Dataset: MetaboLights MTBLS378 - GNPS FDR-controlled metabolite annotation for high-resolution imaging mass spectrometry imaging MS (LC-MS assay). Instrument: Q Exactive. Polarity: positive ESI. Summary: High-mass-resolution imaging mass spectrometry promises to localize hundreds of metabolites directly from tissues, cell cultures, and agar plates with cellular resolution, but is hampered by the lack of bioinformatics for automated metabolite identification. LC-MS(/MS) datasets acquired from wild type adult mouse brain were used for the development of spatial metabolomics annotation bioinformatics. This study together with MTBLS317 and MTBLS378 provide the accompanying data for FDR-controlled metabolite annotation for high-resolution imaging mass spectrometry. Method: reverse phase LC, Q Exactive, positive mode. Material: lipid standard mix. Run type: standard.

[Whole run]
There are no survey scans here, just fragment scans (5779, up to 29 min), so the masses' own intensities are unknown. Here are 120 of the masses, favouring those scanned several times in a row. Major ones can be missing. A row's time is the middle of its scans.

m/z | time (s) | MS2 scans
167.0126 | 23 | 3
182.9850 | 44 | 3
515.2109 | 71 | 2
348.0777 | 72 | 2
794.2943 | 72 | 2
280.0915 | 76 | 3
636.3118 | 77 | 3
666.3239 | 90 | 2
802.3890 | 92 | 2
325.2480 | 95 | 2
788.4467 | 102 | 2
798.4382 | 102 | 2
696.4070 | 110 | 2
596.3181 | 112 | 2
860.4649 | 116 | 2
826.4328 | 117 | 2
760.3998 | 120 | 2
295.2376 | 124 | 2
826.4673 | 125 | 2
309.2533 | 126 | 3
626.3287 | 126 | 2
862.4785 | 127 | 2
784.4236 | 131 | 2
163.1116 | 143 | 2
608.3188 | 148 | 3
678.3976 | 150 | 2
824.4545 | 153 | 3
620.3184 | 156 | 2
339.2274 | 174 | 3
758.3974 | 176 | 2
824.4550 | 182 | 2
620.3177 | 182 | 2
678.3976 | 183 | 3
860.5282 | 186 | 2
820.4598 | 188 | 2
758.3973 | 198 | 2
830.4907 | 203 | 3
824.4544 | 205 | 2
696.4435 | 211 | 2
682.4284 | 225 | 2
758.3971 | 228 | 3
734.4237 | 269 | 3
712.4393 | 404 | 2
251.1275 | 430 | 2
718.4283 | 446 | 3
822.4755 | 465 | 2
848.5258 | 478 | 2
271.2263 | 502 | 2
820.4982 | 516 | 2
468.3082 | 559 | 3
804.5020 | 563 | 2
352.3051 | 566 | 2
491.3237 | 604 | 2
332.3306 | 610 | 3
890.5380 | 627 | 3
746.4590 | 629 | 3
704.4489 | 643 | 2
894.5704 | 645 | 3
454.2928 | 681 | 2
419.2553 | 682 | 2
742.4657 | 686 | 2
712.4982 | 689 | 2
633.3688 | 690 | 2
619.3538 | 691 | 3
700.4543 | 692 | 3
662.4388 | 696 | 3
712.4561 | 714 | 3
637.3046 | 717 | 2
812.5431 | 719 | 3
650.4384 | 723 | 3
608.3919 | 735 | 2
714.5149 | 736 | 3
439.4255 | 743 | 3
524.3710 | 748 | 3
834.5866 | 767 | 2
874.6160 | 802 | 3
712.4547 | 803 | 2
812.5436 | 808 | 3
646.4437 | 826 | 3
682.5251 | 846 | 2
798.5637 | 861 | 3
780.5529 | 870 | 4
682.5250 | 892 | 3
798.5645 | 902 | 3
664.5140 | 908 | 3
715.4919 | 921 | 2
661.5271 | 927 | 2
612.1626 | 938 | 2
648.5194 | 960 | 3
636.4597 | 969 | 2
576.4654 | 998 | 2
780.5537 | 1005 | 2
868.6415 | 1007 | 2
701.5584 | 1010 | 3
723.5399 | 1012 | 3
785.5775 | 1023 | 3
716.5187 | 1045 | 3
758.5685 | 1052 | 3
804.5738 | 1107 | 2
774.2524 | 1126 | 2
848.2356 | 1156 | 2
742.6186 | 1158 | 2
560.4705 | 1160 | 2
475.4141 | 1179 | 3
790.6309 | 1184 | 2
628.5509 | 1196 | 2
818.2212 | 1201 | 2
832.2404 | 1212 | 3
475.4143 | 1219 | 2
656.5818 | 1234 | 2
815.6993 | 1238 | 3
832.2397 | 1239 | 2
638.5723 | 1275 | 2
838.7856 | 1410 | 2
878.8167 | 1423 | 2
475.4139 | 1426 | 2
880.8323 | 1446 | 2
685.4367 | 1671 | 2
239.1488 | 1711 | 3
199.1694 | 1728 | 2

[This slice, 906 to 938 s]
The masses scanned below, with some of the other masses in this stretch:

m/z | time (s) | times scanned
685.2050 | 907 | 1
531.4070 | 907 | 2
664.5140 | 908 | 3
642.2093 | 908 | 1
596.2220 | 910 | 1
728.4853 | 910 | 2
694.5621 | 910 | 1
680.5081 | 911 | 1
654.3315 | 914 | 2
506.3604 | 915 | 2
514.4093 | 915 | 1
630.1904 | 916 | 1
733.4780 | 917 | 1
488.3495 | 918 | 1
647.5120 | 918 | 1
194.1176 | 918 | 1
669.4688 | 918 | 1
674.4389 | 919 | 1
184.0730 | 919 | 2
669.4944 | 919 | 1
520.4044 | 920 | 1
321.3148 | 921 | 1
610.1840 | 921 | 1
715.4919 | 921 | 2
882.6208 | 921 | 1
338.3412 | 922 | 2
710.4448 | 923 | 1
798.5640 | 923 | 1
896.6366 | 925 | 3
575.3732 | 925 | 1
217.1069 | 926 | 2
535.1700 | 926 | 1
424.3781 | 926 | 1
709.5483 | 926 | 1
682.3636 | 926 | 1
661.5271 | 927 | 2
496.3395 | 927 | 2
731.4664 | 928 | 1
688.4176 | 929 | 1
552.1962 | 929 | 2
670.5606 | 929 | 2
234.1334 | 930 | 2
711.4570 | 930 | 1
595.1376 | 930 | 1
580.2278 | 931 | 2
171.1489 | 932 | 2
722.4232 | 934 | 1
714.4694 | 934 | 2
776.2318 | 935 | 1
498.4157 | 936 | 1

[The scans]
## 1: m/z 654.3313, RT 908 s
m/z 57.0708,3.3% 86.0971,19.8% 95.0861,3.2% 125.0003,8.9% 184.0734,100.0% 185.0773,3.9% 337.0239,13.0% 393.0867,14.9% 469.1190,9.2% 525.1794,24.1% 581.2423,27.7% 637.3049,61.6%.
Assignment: Ion formula probably C33H54NO8P2+.
Peak assignments:
- 469.1190: C21H27O8P2+
- 393.0867: C15H23O8P2+
- 337.0239: C11H15O8P2+

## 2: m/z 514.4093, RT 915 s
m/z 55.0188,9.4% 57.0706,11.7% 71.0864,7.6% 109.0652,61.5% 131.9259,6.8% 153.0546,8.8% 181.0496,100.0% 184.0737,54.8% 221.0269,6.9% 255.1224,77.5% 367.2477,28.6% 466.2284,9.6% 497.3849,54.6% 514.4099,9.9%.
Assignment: Precursor loses NH3 to 497.3849. Fragments with one fitting formula: 109.0652 C7H9O+, 71.0864 C5H11+, 57.0706 C4H9+. Formula: undetermined. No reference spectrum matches.

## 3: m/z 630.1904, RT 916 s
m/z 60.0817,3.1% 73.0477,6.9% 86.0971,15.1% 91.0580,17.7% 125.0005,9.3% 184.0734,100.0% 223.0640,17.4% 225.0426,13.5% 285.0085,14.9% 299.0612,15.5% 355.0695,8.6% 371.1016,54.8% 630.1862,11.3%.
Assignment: Reads as siloxane background ion. This scan alone may not settle the call.

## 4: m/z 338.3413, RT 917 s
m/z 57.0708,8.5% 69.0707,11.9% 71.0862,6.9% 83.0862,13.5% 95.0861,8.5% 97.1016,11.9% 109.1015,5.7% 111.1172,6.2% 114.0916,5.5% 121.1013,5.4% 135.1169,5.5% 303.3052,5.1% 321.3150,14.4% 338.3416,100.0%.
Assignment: Ion formula C22H44NO+; adduct and structure open. Likely class: Fatty Acyls.
Peak assignments:
- 338.3416: C22H44NO+ (precursor)
- 303.3052: C22H39+
- 135.1169: C10H15+
- 121.1013: C9H13+
- 114.0916: C6H12NO+
- 111.1172: C8H15+
- 109.1015: C8H13+
- 97.1016: C7H13+
- 95.0861: C7H11+
- 83.0862: C6H11+
- 71.0862: C5H11+
- 69.0707: C5H9+
- 57.0708: C4H9+

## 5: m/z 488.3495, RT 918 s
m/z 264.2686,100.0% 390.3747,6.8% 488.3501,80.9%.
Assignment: Probably CerP 26:1;O2, C26H52NO6P, as [M+H-H2O]+.
Peak assignments:
- 488.3501: C26H51NO5P+ (precursor)
- 390.3747: C26H48NO+
- 264.2686: C18H34N+

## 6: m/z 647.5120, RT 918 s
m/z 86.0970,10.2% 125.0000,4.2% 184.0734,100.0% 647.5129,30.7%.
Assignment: Lipid: SM 30:1;O2 (C35H71N2O6P, [M+H]+).
Peak assignments:
- 647.5129: C35H72N2O6P+ (precursor)
- 86.0970: C5H12N+

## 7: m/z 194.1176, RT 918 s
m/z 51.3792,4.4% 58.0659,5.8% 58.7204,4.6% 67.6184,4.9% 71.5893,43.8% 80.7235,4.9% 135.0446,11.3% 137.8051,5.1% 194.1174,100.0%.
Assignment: Ion formula C11H16NO2+; adduct and structure open.

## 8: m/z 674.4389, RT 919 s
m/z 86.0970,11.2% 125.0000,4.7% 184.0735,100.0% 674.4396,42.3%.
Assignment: Ion formula probably C35H65NO9P+. Likely class: Glycerophospholipids.
Peak assignments:
- 674.4396: C35H65NO9P+ (precursor)
- 86.0970: C5H12N+

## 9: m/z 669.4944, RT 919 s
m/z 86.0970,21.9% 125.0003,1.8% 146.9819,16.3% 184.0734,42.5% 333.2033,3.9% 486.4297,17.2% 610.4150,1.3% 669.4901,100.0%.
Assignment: Appears at about the same time as scan 6, and together they fit one molecule, C35H71N2O6P, as [M+H]+ there and [M+Na]+ here. From this scan alone: Fragments with one fitting formula: 86.0970 C5H12N+. Tentative formulas, best first: C35H71N2NaO6P+ 0.49. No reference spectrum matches.

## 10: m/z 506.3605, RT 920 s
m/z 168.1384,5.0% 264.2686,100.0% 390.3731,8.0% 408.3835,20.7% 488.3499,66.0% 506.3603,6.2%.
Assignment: Probably CerP 26:1;O2, C26H52NO6P, as [M+H]+.
Peak assignments:
- 506.3603: C26H53NO6P+ (precursor)
- 488.3499: C26H51NO5P+
- 264.2686: C18H34N+
- 168.1384: C10H18NO+

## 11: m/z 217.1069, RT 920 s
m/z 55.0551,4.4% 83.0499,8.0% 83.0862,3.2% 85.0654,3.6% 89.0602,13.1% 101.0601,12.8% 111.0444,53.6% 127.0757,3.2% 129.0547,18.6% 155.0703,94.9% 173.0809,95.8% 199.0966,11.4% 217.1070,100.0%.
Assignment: Ion formula C10H17O5+; adduct and structure open. May be an in-source fragment.
Peak assignments:
- 217.1070: C10H17O5+ (precursor)
- 199.0966: C10H15O4+
- 173.0809: C8H13O4+
- 155.0703: C8H11O3+
- 129.0547: C6H9O3+
- 111.0444: C6H7O2+
- 101.0601: C5H9O2+
- 89.0602: C4H9O2+
- 83.0499: C5H7O+
- 55.0551: C4H7+

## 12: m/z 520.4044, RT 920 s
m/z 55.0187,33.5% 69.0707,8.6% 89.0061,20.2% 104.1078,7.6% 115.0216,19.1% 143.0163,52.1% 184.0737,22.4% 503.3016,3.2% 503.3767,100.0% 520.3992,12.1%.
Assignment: Fragments with one fitting formula: 104.1078 C5H14NO+, 69.0707 C5H9+, 55.0187 C3H3O+. Formula: undetermined. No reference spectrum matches.

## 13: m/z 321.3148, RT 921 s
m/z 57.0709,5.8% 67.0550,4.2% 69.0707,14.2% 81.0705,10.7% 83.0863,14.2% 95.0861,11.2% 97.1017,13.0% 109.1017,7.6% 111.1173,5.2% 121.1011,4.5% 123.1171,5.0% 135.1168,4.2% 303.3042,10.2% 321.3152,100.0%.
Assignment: Ion formula C22H41O+; adduct and structure open.
Peak assignments:
- 321.3152: C22H41O+ (precursor)
- 135.1168: C10H15+
- 123.1171: C9H15+
- 121.1011: C9H13+
- 111.1173: C8H15+
- 109.1017: C8H13+
- 97.1017: C7H13+
- 95.0861: C7H11+
- 83.0863: C6H11+
- 81.0705: C6H9+
- 69.0707: C5H9+
- 67.0550: C5H7+
- 57.0709: C4H9+

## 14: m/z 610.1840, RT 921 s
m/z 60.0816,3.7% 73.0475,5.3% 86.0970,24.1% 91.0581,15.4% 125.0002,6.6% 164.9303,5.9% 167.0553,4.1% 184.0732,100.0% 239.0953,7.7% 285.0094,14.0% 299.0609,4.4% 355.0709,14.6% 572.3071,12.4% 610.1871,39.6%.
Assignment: Reads as siloxane background ion. This scan alone may not settle the call.

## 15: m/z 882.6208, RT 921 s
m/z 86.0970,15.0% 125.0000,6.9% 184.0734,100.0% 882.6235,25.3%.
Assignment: Ion formula probably C49H89NO10P+.
Peak assignments:
- 882.6235: C49H89NO10P+ (precursor)
- 86.0970: C5H12N+

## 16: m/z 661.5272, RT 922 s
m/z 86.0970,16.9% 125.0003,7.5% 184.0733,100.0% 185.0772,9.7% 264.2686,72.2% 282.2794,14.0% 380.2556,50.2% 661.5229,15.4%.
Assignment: sphingomyelin; SM 31:1;O2; C36H73N2O6P; [M+H]+.
Peak assignments:
- 661.5229: C36H74N2O6P+ (precursor)
- 282.2794: C18H36NO+
- 264.2686: C18H34N+
- 86.0970: C5H12N+

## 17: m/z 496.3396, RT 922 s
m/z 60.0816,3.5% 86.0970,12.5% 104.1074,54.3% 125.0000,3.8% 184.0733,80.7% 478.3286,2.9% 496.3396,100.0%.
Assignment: Fragments are those of a lysophosphatidylcholine. Mass fits LPC 16:0, C24H50NO7P, as [M+H]+.
Peak assignments:
- 496.3396: C24H51NO7P+ (precursor)
- 104.1074: C5H14NO+
- 86.0970: C5H12N+
- 60.0816: C3H10N+

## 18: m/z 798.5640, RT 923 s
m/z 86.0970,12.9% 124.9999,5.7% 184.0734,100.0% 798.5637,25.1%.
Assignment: Lipid PC 36:4;O (C44H80NO9P, [M+H]+); chains and positions are not fixed.
Peak assignments:
- 798.5637: C44H81NO9P+ (precursor)
- 86.0970: C5H12N+

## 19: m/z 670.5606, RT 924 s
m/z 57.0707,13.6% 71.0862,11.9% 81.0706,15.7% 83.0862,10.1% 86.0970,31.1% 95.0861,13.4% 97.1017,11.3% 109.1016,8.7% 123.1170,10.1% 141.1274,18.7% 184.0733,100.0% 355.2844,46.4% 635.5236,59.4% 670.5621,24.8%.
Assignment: Fragments with one fitting formula: 123.1170 C9H15+, 109.1016 C8H13+, 97.1017 C7H13+, 95.0861 C7H11+, 86.0970 C5H12N+, 83.0862 C6H11+, 81.0706 C6H9+, 71.0862 C5H11+, 57.0707 C4H9+. Formula: undetermined. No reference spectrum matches.

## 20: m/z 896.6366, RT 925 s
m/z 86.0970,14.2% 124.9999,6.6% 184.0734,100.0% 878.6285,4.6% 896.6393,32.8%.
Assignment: Tentatively CCCCCc1oc(CCCCCCCCCCCCC(=O)OC(COC(=O)CCCCCCCC=CCC2OC2CCCCC)COP(=O)([O-])OCC[N+](C)(C)C)c(C)c1C or a related isomer (C50H90NO10P, [M+H]+).
Peak assignments:
- 896.6393: C50H91NO10P+ (precursor)
- 878.6285: C50H89NO9P+
- 86.0970: C5H12N+

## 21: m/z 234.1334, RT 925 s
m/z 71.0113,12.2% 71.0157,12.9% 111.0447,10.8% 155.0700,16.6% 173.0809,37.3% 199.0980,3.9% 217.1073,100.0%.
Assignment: Ion formula C10H20NO5+; adduct and structure open.
Peak assignments:
- 217.1073: C10H17O5+
- 173.0809: C8H13O4+
- 155.0700: C8H11O3+
- 111.0447: C6H7O2+

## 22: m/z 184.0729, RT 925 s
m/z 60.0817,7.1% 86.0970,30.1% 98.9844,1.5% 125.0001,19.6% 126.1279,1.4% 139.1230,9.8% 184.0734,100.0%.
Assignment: Ion formula C5H15NO4P+; adduct and structure open. May be an in-source fragment.
Peak assignments:
- 98.9844: H4O4P+
- 86.0970: C5H12N+
- 60.0817: C3H10N+

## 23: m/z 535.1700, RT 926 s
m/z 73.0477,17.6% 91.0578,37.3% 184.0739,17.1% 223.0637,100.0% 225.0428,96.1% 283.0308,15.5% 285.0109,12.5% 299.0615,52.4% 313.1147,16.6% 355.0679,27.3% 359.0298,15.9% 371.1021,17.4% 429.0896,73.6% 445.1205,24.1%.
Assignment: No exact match. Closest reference: floctafenine, O=C(OCC(O)CO)c1ccccc1Nc1ccnc2c(C(F)(F)F)cccc12 ([M+H-H2O]+ 389.1108), shifted by +146.0579 (+C6H10O4). Ion formula C26H26F3N2O7+. Suggests a deoxyhexose added (such as rhamnose). The link is tentative.
Peak assignments:
- 429.0896: C21H15F2N2O6+
- 225.0428: C13H7NO3+•
- 223.0637: C14H9NO2+•

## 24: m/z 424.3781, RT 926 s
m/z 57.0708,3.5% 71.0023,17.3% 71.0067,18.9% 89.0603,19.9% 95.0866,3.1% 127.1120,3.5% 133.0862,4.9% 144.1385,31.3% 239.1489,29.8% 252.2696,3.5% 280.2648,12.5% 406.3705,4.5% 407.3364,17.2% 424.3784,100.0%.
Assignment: Ion formula C26H50NO3+; adduct and structure open.
Peak assignments:
- 424.3784: C26H50NO3+ (precursor)
- 406.3705: C26H48NO2+
- 280.2648: C18H34NO+
- 252.2696: C17H34N+
- 144.1385: C8H18NO+
- 127.1120: C8H15O+
- 95.0866: C7H11+
- 57.0708: C4H9+
Possible structures for C26H49NO3 [M+H]+ (probability):
- CCCCCCCCCCCCC=CC1OCC(NC(=O)CCCCCCC)C1O: 0.25
- CCC(C)(CC)CC(=O)NC(CC(C)C(=O)C(C)(CC)CC)C(=O)C(C)(CC)CC: 0.05
- CCC(C)(CC)CC(=O)NC(CC(C)(C)C(=O)C(C)(CC)CC)C(=O)C(C)(C)CC: 0.04
- CCCCCC=CCC=CCCCCCCCC(=O)OCCCCNCCCCO: 0.03
- not listed: 0.63

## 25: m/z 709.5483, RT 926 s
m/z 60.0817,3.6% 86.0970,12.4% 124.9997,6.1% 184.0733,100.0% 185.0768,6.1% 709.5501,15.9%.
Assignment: Ion formula probably C37H78N2O8P+. This ion alone may not settle the call.
Peak assignments:
- 709.5501: C37H78N2O8P+ (precursor)
- 86.0970: C5H12N+

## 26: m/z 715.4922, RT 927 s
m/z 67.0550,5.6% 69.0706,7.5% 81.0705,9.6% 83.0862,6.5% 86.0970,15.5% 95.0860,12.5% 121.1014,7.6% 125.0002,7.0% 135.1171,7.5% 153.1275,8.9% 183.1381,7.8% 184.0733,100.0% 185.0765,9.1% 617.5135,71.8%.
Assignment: Fragments with one fitting formula: 135.1171 C10H15+, 121.1014 C9H13+, 95.0860 C7H11+, 86.0970 C5H12N+, 83.0862 C6H11+, 81.0705 C6H9+, 69.0706 C5H9+, 67.0550 C5H7+. Formula: undetermined. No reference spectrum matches.

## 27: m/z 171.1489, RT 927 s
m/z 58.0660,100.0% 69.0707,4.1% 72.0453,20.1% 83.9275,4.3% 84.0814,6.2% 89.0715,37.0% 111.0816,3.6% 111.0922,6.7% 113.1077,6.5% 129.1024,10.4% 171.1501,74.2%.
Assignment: Ion formula C9H19N2O+; adduct and structure open.
Peak assignments:
- 171.1501: C9H19N2O+ (precursor)
- 129.1024: C6H13N2O+
- 113.1077: C6H13N2+
- 111.0922: C6H11N2+
- 89.0715: C3H9N2O+
- 84.0814: C5H10N+
- 72.0453: C3H6NO+
- 69.0707: C5H9+
- 58.0660: C3H8N+

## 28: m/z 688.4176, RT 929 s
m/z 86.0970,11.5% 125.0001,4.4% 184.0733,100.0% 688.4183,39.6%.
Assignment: Likely formula C35H62NO10P ([M+H]+, ion C35H63NO10P+).
Peak assignments:
- 688.4183: C35H63NO10P+ (precursor)
- 86.0970: C5H12N+

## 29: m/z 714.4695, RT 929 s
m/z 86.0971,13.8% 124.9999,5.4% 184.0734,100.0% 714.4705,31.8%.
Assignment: Ion formula C38H69NO9P+; adduct and structure open.
Peak assignments:
- 714.4705: C38H69NO9P+ (precursor)
- 86.0971: C5H12N+

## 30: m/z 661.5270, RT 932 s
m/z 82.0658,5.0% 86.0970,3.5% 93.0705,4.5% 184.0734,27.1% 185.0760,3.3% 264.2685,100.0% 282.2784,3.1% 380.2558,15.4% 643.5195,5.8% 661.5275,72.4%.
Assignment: Ion formula C36H74N2O6P+; adduct and structure open.

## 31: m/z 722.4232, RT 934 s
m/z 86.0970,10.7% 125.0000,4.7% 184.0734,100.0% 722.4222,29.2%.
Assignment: Fragments with one fitting formula: 86.0970 C5H12N+. Tentative formulas, best first: C35H65NO12P+ 0.62. If right, neutral C35H64NO12P, [M+H]+. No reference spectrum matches.

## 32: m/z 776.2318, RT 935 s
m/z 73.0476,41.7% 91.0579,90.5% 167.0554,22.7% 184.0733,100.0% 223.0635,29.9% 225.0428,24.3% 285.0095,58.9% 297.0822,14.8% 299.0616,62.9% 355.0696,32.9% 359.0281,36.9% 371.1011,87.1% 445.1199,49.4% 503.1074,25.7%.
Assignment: Reads as siloxane background ion.

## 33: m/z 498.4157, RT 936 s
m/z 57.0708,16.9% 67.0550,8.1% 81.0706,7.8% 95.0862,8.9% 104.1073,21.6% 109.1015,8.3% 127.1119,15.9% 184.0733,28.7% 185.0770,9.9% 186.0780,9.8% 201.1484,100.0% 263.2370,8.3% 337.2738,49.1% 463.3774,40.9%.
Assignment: Ion formula C29H56NO5+; adduct and structure open.
Peak assignments:
- 337.2738: C21H37O3+
- 263.2370: C18H31O+
- 201.1484: C11H21O3+
- 127.1119: C8H15O+
- 109.1015: C8H13+
- 95.0862: C7H11+
- 81.0706: C6H9+
- 67.0550: C5H7+
- 57.0708: C4H9+

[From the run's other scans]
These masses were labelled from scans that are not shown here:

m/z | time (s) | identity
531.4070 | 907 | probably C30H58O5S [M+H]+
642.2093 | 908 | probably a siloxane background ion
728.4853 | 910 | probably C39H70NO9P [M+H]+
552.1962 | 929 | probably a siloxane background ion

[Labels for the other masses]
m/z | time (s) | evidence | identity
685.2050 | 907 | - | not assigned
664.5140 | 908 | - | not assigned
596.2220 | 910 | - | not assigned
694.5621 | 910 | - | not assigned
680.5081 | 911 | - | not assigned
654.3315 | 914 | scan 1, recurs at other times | tentatively C33H54NO8P2+ (perhaps background, or a peak's tail)
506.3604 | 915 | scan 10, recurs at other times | likely CerP 26:1;O2, C26H52NO6P [M+H]+, often an added standard (perhaps background, or a peak's tail)
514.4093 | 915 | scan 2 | not assigned
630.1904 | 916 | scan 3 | probably a siloxane background ion
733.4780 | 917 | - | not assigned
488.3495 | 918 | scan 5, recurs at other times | likely CerP 26:1;O2, C26H52NO6P [M+H-H2O]+, often an added standard (perhaps background, or a peak's tail)
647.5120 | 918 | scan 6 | SM 30:1;O2, C35H71N2O6P [M+H]+
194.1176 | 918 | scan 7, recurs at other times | probably C11H16NO2+ (perhaps background, or a peak's tail)
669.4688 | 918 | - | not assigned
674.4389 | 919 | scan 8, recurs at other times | tentatively C35H65NO9P+ (perhaps background, or a peak's tail)
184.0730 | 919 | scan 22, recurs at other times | C5H15NO4P+ (perhaps background, or a peak's tail)
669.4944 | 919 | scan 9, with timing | probably [M+Na]+ of the molecule that gives 647.5120 (SM 30:1;O2)
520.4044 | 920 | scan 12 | not assigned
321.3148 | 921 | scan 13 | C22H41O+
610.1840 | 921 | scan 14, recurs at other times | probably a siloxane background ion (perhaps background, or a peak's tail)
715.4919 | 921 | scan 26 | not assigned
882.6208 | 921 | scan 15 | tentatively C49H89NO10P+
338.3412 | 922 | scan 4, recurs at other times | C22H44NO+ (perhaps background, or a peak's tail)
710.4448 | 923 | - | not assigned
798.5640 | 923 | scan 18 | PC 36:4;O, C44H80NO9P [M+H]+
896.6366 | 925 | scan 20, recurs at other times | tentatively CCCCCc1oc(CCCCCCCCCCCCC(=O)OC(COC(=O)CCCCCCCC=CCC2OC2CCCCC)COP(=O)([O-])OCC[N+](C)(C)C)c(C)c1C or an isomer, C50H90NO10P [M+H]+ (perhaps background, or a peak's tail)
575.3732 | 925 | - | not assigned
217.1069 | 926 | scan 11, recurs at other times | C10H17O5+ (perhaps background, or a peak's tail)
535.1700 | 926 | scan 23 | C26H26F3N2O7+
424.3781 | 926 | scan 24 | C26H50NO3+
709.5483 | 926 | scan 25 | tentatively C37H78N2O8P+
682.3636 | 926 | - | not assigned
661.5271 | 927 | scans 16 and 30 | SM 31:1;O2, C36H73N2O6P [M+H]+
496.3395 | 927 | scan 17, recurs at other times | LPC 16:0, C24H50NO7P [M+H]+ (perhaps background, or a peak's tail)
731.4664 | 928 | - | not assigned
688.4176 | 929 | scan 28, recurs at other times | probably C35H62NO10P [M+H]+ (perhaps background, or a peak's tail)
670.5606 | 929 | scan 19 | not assigned
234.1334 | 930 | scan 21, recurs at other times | C10H20NO5+ (perhaps background, or a peak's tail)
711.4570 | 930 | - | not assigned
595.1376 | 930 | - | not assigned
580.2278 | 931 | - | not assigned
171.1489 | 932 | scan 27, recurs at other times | C9H19N2O+ (perhaps background, or a peak's tail)
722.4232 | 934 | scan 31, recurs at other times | not assigned (perhaps background, or a peak's tail)
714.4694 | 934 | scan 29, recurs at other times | C38H69NO9P+ (perhaps background, or a peak's tail)
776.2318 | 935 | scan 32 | probably a siloxane background ion
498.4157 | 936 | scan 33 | C29H56NO5+

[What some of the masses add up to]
- At 918 s, 2 masses probably come from one molecule, SM 30:1;O2 (C35H71N2O6P): 647.5120 [M+H]+ and 669.4944 [M+Na]+.